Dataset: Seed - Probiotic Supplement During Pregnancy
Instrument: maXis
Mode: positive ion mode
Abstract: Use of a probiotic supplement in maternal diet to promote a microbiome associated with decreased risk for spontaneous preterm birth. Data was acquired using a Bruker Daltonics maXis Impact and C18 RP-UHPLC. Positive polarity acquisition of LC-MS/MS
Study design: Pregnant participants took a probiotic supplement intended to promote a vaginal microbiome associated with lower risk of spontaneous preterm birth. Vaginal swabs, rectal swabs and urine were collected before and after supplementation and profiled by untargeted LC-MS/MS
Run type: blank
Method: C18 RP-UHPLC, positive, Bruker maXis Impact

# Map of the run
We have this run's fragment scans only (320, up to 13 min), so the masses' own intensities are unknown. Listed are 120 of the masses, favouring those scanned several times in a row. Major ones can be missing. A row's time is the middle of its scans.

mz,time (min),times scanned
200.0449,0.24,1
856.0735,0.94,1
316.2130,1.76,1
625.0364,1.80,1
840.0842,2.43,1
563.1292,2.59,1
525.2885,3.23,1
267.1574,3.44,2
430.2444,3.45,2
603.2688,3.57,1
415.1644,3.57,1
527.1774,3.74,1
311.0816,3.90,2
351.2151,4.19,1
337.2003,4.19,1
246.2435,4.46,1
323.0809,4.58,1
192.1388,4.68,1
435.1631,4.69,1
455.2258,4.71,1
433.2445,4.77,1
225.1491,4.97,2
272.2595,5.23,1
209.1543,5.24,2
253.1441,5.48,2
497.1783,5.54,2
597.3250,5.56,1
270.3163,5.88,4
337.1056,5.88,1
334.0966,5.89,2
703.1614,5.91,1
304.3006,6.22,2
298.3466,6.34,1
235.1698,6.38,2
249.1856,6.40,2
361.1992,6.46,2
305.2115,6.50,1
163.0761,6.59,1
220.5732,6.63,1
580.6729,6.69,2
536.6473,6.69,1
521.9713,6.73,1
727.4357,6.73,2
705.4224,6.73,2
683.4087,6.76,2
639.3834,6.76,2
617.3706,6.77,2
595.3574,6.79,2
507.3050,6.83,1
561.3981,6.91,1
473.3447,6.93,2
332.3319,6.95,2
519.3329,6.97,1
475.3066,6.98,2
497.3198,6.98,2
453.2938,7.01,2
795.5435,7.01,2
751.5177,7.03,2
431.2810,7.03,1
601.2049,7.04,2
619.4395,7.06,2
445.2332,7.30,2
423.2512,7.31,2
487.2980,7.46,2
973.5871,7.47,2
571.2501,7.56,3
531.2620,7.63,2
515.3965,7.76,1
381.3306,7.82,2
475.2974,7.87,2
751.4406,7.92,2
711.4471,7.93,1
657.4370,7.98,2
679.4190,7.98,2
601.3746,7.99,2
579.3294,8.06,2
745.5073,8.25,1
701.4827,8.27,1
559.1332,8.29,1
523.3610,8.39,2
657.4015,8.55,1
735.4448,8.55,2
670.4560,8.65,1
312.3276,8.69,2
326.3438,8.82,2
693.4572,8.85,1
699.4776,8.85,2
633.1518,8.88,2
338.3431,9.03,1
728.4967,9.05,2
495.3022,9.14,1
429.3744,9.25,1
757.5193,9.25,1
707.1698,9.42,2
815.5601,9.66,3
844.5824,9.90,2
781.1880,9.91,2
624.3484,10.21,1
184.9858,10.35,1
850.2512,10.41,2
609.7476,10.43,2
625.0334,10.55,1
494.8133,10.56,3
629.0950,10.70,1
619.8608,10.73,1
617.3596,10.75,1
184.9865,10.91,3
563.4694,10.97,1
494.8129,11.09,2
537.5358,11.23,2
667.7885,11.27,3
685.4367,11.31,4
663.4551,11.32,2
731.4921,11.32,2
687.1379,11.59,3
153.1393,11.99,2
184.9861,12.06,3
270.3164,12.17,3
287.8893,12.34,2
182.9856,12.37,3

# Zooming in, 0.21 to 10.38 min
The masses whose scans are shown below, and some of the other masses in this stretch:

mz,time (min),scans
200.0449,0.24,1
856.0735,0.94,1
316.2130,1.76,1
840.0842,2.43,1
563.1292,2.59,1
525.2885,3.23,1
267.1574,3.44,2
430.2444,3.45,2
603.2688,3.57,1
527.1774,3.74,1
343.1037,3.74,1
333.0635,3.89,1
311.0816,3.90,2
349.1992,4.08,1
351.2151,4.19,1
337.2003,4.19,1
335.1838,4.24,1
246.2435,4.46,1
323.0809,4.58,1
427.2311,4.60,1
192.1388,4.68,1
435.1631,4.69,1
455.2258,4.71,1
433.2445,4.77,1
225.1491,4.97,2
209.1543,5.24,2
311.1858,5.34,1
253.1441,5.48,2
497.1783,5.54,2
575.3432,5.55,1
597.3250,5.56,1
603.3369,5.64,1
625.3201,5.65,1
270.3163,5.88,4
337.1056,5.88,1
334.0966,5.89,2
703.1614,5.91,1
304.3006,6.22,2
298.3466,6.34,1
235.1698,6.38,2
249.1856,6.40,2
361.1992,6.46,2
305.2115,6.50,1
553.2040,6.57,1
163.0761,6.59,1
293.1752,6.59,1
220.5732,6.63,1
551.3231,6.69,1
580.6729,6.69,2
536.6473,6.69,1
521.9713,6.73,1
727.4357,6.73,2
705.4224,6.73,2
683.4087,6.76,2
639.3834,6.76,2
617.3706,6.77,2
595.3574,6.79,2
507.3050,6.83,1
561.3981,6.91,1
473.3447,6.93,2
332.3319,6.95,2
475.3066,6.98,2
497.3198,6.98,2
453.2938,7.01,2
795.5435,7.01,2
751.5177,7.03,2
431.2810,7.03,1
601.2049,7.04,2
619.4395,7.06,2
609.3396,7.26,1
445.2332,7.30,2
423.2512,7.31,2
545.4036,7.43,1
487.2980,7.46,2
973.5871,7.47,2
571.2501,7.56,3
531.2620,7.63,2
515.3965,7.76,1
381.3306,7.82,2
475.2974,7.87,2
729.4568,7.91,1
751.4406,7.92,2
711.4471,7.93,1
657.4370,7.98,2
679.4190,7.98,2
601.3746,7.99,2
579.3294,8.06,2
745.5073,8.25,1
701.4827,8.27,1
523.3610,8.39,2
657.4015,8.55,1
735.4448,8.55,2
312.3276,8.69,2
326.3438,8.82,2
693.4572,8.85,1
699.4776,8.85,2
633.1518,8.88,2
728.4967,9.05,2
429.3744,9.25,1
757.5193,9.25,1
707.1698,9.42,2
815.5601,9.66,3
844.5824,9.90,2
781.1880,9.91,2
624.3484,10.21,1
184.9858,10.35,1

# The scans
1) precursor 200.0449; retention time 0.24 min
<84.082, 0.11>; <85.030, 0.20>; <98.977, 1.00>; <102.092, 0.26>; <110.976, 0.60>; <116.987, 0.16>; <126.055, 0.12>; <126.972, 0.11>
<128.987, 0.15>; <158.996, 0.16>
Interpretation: Probably not a sample metabolite as such: calcium adduct ion, CaC4H13N2O3Na+.

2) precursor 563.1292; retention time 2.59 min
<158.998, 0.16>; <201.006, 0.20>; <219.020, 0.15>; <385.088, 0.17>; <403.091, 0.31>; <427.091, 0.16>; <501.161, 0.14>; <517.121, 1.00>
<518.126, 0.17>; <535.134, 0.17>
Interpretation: Losses from the precursor: CO to 535.134, CH2O2 to 517.121.

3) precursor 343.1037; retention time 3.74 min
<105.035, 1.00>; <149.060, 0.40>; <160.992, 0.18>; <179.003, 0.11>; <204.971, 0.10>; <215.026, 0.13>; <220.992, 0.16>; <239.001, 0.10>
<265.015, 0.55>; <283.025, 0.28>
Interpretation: Peaks explained: 220.992 C6H5O9+, 149.060 C9H9O2+, 105.035 C7H5O+. Ion C15H19O9+, likely [M+H]+ of C15H18O9; structure open.
Structure candidates for C15H18O9 [M+H]+, most likely first: O=C(OCCOC1OC(C(=O)O)C(O)C(O)C1O)c1ccccc1 (in silico): 0.20; other: 0.80

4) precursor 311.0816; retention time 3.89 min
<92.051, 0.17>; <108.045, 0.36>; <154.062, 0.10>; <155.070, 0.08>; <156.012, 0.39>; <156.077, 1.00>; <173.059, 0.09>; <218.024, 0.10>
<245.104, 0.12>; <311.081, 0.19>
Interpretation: Peaks explained: 156.077 C6H10N3O2+, 156.012 C6H6NO2S+. [M+H]+ of C12H14N4O4S, probably Sulfadimethoxine, COc1cc(NS(=O)(=O)c2ccc(N)cc2)nc(OC)n1.
Structure candidates for C12H14N4O4S [M+H]+, most likely first: Sulfadimethoxine, COc1cc(NS(=O)(=O)c2ccc(N)cc2)nc(OC)n1: 0.79; sulphamoprine, COc1cc(OC)nc(NS(=O)(=O)c2ccc(N)cc2)n1: 0.09; Sulfadoxine, COc1ncnc(NS(=O)(=O)c2ccc(N)cc2)c1OC: 0.05; other: 0.07

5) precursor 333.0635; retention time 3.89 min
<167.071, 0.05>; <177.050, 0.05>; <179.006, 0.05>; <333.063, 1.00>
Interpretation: Comes out with scan 4, and the two masses fit one molecule, C12H14N4O4S, as [M+H]+ there and [M+Na]+ here. That would make the ion C12H14N4NaO4S+.
Structure candidates for C12H14N4O4S [M+Na]+, most likely first: Sulfadoxine, COc1ncnc(NS(=O)(=O)c2ccc(N)cc2)c1OC: 0.27; other: 0.73

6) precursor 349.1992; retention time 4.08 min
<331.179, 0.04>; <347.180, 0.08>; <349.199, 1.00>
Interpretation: Ion formula probably C18H30NaO5+. This ion alone may not settle the call.

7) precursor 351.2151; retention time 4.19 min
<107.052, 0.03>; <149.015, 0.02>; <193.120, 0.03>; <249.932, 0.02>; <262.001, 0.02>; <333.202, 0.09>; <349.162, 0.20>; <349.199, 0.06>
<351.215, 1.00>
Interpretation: Losses from the precursor: H2O to 333.202. Ion formula probably C18H32NaO5+. A better scan would help confirm this.

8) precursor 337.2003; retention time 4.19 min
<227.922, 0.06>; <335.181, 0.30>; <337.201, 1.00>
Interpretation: Ion formula C17H30NaO5+; adduct and structure open. This ion alone may not settle the call.

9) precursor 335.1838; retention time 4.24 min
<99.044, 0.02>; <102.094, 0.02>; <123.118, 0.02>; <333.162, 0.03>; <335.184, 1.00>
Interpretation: Ion formula C17H28NaO5+; adduct and structure open. This ion alone may not settle the call.

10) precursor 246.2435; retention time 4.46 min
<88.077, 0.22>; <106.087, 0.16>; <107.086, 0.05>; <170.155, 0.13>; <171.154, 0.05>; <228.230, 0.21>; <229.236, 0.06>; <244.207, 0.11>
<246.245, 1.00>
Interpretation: Ion formula C14H32NO2+; adduct and structure open. A better scan would help confirm this.

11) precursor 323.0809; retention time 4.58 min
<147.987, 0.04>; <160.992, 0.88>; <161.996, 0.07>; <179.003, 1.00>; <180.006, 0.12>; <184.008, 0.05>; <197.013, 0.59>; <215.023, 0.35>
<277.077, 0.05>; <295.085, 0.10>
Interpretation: Reads as metal adduct ion.

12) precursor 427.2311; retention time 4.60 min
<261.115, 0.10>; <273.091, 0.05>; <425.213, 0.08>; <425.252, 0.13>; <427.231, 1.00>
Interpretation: Ion formula C20H36NaO8+; adduct and structure open. A better scan would help confirm this.

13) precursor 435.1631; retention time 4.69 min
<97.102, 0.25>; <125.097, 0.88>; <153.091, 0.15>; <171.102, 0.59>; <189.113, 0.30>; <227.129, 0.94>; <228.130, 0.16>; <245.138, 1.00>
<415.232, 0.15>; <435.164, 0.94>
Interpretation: Ion formula probably C20H28NaO9+. A better scan would help confirm this.

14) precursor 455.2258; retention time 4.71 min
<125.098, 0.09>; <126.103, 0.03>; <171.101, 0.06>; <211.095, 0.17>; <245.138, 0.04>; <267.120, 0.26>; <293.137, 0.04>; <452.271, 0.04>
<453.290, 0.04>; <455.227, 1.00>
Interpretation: Ion formula probably C21H36NaO9+.

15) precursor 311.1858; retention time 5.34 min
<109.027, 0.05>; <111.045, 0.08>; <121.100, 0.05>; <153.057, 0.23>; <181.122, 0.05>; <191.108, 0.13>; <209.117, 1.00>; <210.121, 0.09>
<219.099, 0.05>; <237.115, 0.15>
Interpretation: Ion C17H27O5+, likely [M+H]+ of C17H26O5; structure open.

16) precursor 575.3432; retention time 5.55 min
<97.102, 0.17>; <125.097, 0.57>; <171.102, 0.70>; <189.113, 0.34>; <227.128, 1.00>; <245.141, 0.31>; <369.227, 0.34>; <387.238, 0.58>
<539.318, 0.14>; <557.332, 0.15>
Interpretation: Losses from the precursor: H2O to 557.332, 2 H2O to 539.318. Ion formula probably C29H51O11+.

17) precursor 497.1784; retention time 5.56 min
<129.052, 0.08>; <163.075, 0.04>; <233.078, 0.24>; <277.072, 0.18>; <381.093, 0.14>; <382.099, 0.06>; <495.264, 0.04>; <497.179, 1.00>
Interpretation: Ion C25H30NaO9+, likely [M+Na]+ of C25H30O9; structure open.

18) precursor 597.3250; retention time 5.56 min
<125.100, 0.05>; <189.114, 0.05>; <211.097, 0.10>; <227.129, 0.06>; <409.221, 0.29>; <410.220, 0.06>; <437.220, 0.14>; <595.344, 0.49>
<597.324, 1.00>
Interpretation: Peaks explained: 437.220 C21H34NaO8+, 227.129 C12H19O4+, 211.097 C11H15O4+, 189.114 C9H17O4+. Ion formula C29H50NaO11+; adduct and structure open. Class: Glycerolipids.

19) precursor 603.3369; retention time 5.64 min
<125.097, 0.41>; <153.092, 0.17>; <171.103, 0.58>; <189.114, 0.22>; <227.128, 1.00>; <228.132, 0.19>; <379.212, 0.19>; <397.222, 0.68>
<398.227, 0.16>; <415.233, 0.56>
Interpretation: Ion formula probably C30H51O12+.

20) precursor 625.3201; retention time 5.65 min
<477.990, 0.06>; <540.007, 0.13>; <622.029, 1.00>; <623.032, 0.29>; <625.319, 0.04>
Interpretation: Ion formula C30H50NaO12+; adduct and structure open. This ion alone may not settle the call. Some main peaks are unassigned, so the spectrum may be mixed.

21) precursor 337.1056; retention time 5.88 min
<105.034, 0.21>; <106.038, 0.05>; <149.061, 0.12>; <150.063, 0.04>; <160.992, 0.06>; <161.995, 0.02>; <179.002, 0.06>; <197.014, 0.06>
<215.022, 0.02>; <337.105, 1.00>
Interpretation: [M+Na]+ of C18H18O5, probably Diethylene glycol dibenzoate, O=C(OCCOCCOC(=O)c1ccccc1)c1ccccc1.
Structure candidates for C18H18O5 [M+Na]+, most likely first: Diethylene glycol dibenzoate, O=C(OCCOCCOC(=O)c1ccccc1)c1ccccc1: 0.87; other: 0.13

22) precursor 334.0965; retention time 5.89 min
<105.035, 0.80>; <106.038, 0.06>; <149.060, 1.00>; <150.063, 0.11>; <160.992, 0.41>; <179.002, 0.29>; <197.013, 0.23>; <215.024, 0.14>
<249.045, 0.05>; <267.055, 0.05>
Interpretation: Unassigned.

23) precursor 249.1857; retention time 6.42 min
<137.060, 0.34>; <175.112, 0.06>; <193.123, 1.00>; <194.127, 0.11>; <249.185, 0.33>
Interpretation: Losses from the precursor: C4H8 to 193.123. Fragments: 193.123 C12H17O2+, 137.060 C8H9O2+. [M+H]+ of C16H24O2, probably 3',5'-Bis(tert-butyl)-4'-hydroxyacetophenone, CC(=O)c1cc(C(C)(C)C)c(O)c(C(C)(C)C)c1.
Structure candidates for C16H24O2 [M+H]+, most likely first: 3',5'-Bis(tert-butyl)-4'-hydroxyacetophenone, CC(=O)c1cc(C(C)(C)C)c(O)c(C(C)(C)C)c1: 0.86; 1-(3,5-dibutyl-4-hydroxyphenyl)ethanone, CCCCc1cc(C(C)=O)cc(CCCC)c1O: 0.04; other: 0.10

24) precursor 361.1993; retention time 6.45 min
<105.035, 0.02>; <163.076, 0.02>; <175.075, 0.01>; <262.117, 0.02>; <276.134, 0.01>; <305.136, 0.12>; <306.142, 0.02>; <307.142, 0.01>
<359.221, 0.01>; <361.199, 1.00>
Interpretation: Losses from the precursor: C4H8 to 305.136. Ion formula probably C19H30NaO5+.

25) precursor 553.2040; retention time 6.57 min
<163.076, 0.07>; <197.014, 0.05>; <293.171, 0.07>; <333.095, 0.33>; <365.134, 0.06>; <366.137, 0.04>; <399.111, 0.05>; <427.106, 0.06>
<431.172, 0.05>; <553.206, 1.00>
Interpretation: Ion formula probably C28H34NaO10+. A better scan would help confirm this.
Structure candidates for C28H34O10 [M+Na]+, most likely first: bis[2-(2-benzoyloxyethoxy)ethyl] hexanedioate, O=C(CCCCC(=O)OCCOCCOC(=O)c1ccccc1)OCCOCCOC(=O)c1ccccc1: 0.34; other: 0.66

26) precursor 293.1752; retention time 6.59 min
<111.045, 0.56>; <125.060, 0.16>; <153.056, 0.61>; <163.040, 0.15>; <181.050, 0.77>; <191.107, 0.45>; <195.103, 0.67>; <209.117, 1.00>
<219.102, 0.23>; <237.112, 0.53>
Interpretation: Losses from the precursor: C4H8 to 237.112. Ion C17H25O4+, likely [M+H]+ of C17H24O4; structure open.

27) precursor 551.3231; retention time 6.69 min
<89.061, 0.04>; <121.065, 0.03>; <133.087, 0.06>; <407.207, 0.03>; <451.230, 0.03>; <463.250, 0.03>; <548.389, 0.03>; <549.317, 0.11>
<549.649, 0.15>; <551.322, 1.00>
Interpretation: Low-mass fragments fit 89.061 C4H9O2+.

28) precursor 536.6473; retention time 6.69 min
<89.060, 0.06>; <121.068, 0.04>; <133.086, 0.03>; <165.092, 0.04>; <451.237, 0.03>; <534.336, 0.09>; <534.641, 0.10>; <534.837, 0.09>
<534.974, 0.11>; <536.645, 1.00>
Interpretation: Reads as inorganic or metal-containing ion. A better scan would help confirm this.

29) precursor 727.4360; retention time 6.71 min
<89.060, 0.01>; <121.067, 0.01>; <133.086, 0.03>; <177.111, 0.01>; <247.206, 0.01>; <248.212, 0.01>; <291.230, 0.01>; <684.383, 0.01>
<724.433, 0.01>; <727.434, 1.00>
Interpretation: Low-mass fragments fit 89.060 C4H9O2+.

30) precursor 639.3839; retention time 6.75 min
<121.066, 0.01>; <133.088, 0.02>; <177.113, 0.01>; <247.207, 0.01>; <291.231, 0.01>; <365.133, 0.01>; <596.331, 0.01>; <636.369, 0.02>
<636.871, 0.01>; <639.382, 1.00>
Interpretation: Candidate ion formulas, none certain: C36H56NaO8+, score 0.11.

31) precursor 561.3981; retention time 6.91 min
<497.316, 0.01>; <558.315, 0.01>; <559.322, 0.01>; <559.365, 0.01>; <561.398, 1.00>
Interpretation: Ion formula probably C28H58NaO9+. A better scan would help confirm this.

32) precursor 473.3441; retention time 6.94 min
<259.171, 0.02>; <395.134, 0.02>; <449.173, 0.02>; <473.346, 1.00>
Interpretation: Ion formula probably C24H50NaO7+. A better scan would help confirm this.

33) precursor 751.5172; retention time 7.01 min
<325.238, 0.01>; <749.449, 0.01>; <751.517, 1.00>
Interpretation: Ion formula probably C37H76NaO13+. This ion alone may not settle the call.

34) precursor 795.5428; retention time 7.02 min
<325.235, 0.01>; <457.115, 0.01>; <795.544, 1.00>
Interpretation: Ion formula probably C41H77O14+. The selected precursor is its M+2 isotope peak.

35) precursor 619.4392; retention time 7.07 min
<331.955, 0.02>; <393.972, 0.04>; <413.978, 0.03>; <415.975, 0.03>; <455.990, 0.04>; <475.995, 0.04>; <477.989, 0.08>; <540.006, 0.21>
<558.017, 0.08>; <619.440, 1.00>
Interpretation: Ion formula probably C31H64NaO10+. This ion alone may not settle the call.

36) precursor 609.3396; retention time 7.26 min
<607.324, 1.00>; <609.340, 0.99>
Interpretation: Ion formula probably C34H50NaO8+.

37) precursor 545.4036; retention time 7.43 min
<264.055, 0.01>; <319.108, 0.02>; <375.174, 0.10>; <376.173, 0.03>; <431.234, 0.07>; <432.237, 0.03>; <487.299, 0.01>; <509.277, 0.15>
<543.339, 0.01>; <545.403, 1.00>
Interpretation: Ion formula probably C28H58NaO8+. This ion alone may not settle the call.

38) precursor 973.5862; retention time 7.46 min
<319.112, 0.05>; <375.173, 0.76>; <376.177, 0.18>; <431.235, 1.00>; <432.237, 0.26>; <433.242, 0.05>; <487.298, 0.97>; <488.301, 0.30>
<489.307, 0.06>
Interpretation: Ion C58H87O8P2+, likely [2M+H]+ of C29H43O4P; structure open. This ion alone may not settle the call.

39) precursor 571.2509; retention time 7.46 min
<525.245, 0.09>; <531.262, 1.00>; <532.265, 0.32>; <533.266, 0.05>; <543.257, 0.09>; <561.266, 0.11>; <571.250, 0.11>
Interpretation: Candidate ion formulas, none certain: C29H40NaO10+, score 0.17.

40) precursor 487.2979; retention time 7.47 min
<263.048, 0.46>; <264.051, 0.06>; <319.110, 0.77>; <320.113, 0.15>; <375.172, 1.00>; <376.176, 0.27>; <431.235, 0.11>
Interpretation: Elutes with scan 38, and the two masses fit one molecule, C29H43O4P, as [2M+H]+ there and [M+H]+ here. Losses from the precursor: C4H8 to 431.235. Fragments: 375.172 C21H28O4P+, 319.110 C17H20O4P+. [M+H]+ of C29H43O4P; best candidate, uncertain: CC(C)(C)c1cc2c(c(C(C)(C)C)c1)OP(=O)(O)Oc1c(cc(C(C)(C)C)cc1C(C)(C)C)C2.
Structure candidates for C29H43O4P [M+H]+, most likely first: CC(C)(C)c1cc2c(c(C(C)(C)C)c1)OP(=O)(O)Oc1c(cc(C(C)(C)C)cc1C(C)(C)C)C2: 0.58; other: 0.42

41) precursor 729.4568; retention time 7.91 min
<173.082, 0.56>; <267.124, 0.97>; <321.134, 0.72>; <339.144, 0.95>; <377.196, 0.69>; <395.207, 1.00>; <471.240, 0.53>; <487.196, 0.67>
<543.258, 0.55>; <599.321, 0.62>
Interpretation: Candidate ion formulas, none certain: C42H65O10+, score 0.11.

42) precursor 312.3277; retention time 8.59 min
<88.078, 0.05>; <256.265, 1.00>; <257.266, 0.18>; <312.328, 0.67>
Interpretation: Losses from the precursor: C4H8 to 256.265. Ion C20H42NO+, likely [M+H]+ of C20H41NO; structure open.
Structure candidates for C20H41NO [M+H]+, most likely first: Palmitamide, N-isobutyl-, CCCCCCCCCCCCCCCC(=O)NCC(C)C: 0.09; N-butylhexadecanamide, CCCCCCCCCCCCCCCC(=O)NCCCC: 0.08; other: 0.83

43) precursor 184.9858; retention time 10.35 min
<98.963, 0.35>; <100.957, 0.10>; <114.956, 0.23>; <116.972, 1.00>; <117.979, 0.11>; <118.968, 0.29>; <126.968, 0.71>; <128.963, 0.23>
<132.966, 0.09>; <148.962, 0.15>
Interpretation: Reads as inorganic or metal-containing ion.

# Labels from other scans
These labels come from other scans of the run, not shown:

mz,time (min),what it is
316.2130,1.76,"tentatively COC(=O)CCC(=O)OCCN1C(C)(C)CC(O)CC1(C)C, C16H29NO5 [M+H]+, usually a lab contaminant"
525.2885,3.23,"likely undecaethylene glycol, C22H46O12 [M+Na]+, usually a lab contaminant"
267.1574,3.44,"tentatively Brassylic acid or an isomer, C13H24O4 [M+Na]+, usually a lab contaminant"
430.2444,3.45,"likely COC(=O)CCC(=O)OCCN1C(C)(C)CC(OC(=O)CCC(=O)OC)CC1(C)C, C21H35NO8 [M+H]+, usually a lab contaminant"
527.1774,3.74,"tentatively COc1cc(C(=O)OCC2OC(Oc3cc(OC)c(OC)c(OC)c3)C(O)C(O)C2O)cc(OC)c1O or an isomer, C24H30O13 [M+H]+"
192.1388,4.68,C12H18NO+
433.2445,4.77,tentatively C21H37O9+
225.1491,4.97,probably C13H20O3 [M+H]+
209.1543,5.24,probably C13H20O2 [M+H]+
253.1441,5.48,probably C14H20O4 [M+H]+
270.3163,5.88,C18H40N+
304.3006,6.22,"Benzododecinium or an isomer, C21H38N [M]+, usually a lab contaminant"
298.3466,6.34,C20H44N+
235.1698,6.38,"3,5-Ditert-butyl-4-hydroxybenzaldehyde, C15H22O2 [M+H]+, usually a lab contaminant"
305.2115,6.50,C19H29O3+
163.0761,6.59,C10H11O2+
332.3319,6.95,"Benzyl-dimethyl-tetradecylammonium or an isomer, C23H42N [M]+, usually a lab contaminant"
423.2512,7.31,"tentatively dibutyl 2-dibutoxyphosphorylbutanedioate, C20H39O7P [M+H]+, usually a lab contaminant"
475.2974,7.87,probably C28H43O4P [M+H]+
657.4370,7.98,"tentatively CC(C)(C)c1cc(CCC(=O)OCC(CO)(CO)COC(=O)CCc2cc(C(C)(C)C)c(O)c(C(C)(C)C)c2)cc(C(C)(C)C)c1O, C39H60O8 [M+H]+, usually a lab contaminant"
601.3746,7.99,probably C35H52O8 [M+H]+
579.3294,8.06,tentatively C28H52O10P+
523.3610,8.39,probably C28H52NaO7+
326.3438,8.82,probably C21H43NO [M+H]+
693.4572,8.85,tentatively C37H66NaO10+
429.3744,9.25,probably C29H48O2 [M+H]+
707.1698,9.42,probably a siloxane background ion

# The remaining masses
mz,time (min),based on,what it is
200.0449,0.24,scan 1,probably a calcium adduct ion
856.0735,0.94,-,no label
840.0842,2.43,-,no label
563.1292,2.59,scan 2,no label
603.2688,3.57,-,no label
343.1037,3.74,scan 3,probably C15H18O9 [M+H]+
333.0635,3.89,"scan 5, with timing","probably [M+Na]+ of the molecule that gives 311.0816 (likely Sulfadimethoxine), often an added standard"
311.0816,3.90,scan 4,"likely Sulfadimethoxine, C12H14N4O4S [M+H]+, often an added standard"
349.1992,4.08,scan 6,tentatively C18H30NaO5+
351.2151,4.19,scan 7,tentatively C18H32NaO5+
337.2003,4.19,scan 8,probably C17H30NaO5+
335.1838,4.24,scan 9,probably C17H28NaO5+
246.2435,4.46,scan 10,probably C14H32NO2+
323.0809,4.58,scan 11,probably a metal adduct ion
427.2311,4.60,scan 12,probably C20H36NaO8+
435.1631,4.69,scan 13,tentatively C20H28NaO9+
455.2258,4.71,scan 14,tentatively C21H36NaO9+
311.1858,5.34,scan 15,probably C17H26O5 [M+H]+
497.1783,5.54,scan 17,probably C25H30O9 [M+Na]+
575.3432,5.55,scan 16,tentatively C29H51O11+
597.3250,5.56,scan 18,C29H50NaO11+
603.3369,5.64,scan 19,tentatively C30H51O12+
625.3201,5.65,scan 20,probably C30H50NaO12+ (the spectrum may be mixed)
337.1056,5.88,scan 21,"likely Diethylene glycol dibenzoate, C18H18O5 [M+Na]+, usually a lab contaminant"
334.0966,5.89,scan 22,no label
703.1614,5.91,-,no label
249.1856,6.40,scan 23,"likely 3',5'-Bis(tert-butyl)-4'-hydroxyacetophenone, C16H24O2 [M+H]+, usually a lab contaminant"
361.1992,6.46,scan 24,tentatively C19H30NaO5+
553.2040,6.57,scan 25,tentatively C28H34NaO10+
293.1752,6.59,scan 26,probably C17H24O4 [M+H]+
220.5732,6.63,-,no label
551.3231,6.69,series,"likely a PEG-type polymer or detergent, one of a series with steps of C2H4O"
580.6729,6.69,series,"likely a PEG-type polymer or detergent, one of a series with steps of C2H4O"
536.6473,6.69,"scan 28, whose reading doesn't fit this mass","likely a PEG-type polymer or detergent, one of a series with steps of C2H4O"
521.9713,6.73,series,"likely a PEG-type polymer or detergent, one of a series with steps of C2H4O"
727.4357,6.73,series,"likely a PEG-type polymer or detergent, one of a series with steps of C2H4O"
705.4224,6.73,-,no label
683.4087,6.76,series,"likely a PEG-type polymer or detergent, one of a series with steps of C2H4O"
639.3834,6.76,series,"likely a PEG-type polymer or detergent, one of a series with steps of C2H4O"
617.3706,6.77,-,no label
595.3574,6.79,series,"likely a PEG-type polymer or detergent, one of a series with steps of C2H4O"
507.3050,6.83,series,"likely a PEG-type polymer or detergent, one of a series with steps of C2H4O"
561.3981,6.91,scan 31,tentatively C28H58NaO9+
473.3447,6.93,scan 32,tentatively C24H50NaO7+
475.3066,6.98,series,"likely a PEG-type polymer or detergent, one of a series with steps of C2H4O"
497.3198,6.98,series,"likely a PEG-type polymer or detergent, one of a series with steps of C2H4O"
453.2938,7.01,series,"likely a PEG-type polymer or detergent, one of a series with steps of C2H4O"
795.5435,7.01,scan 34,perhaps an isotope peak of C41H77O14+
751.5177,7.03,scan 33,tentatively C37H76NaO13+
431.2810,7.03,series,"likely a PEG-type polymer or detergent, one of a series with steps of C2H4O"
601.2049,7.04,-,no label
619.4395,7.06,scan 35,tentatively C31H64NaO10+
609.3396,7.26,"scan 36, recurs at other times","tentatively C34H50NaO8+ (perhaps background, or a peak's tail)"
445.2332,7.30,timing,"probably [M+Na]+ of the molecule that gives 423.2512 (tentatively dibutyl 2-dibutoxyphosphorylbutanedioate), usually a lab contaminant"
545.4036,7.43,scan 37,tentatively C28H58NaO8+
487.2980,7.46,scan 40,"tentatively CC(C)(C)c1cc2c(c(C(C)(C)C)c1)OP(=O)(O)Oc1c(cc(C(C)(C)C)cc1C(C)(C)C)C2, C29H43O4P [M+H]+, usually a lab contaminant"
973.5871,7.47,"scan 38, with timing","probably [2M+H]+ of the molecule that gives 487.2980 (C29H43O4P), usually a lab contaminant"
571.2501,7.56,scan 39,no label
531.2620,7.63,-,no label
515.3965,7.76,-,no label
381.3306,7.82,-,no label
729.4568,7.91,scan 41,no label
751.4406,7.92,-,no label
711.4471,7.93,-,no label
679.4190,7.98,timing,"probably [M+Na]+ of the molecule that gives 657.4370 (C39H60O8), usually a lab contaminant"
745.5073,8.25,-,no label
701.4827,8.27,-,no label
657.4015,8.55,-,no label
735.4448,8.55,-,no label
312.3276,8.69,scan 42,probably C20H41NO [M+H]+
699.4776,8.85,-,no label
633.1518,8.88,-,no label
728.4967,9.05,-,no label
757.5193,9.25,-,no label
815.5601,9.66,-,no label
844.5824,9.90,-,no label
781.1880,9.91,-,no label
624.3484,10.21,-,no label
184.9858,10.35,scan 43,probably an inorganic or metal-containing ion

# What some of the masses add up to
- At 3.90 min, 2 masses probably come from one molecule, likely Sulfadimethoxine (C12H14N4O4S), often an added standard: 311.0816 [M+H]+ and 333.0635 [M+Na]+.
- At 7.31 min, 2 masses probably come from one molecule, tentatively dibutyl 2-dibutoxyphosphorylbutanedioate (C20H39O7P), usually a lab contaminant: 423.2512 [M+H]+ and 445.2332 [M+Na]+.
- At 7.46 min, 2 masses probably come from one molecule, tentatively CC(C)(C)c1cc2c(c(C(C)(C)C)c1)OP(=O)(O)Oc1c(cc(C(C)(C)C)cc1C(C)(C)C)C2 (C29H43O4P), usually a lab contaminant: 487.2980 [M+H]+ and 973.5871 [2M+H]+.
- At 7.98 min, 2 masses probably come from one molecule, tentatively CC(C)(C)c1cc(CCC(=O)OCC(CO)(CO)COC(=O)CCc2cc(C(C)(C)C)c(O)c(C(C)(C)C)c2)cc(C(C)(C)C)c1O (C39H60O8), usually a lab contaminant: 657.4370 [M+H]+ and 679.4190 [M+Na]+.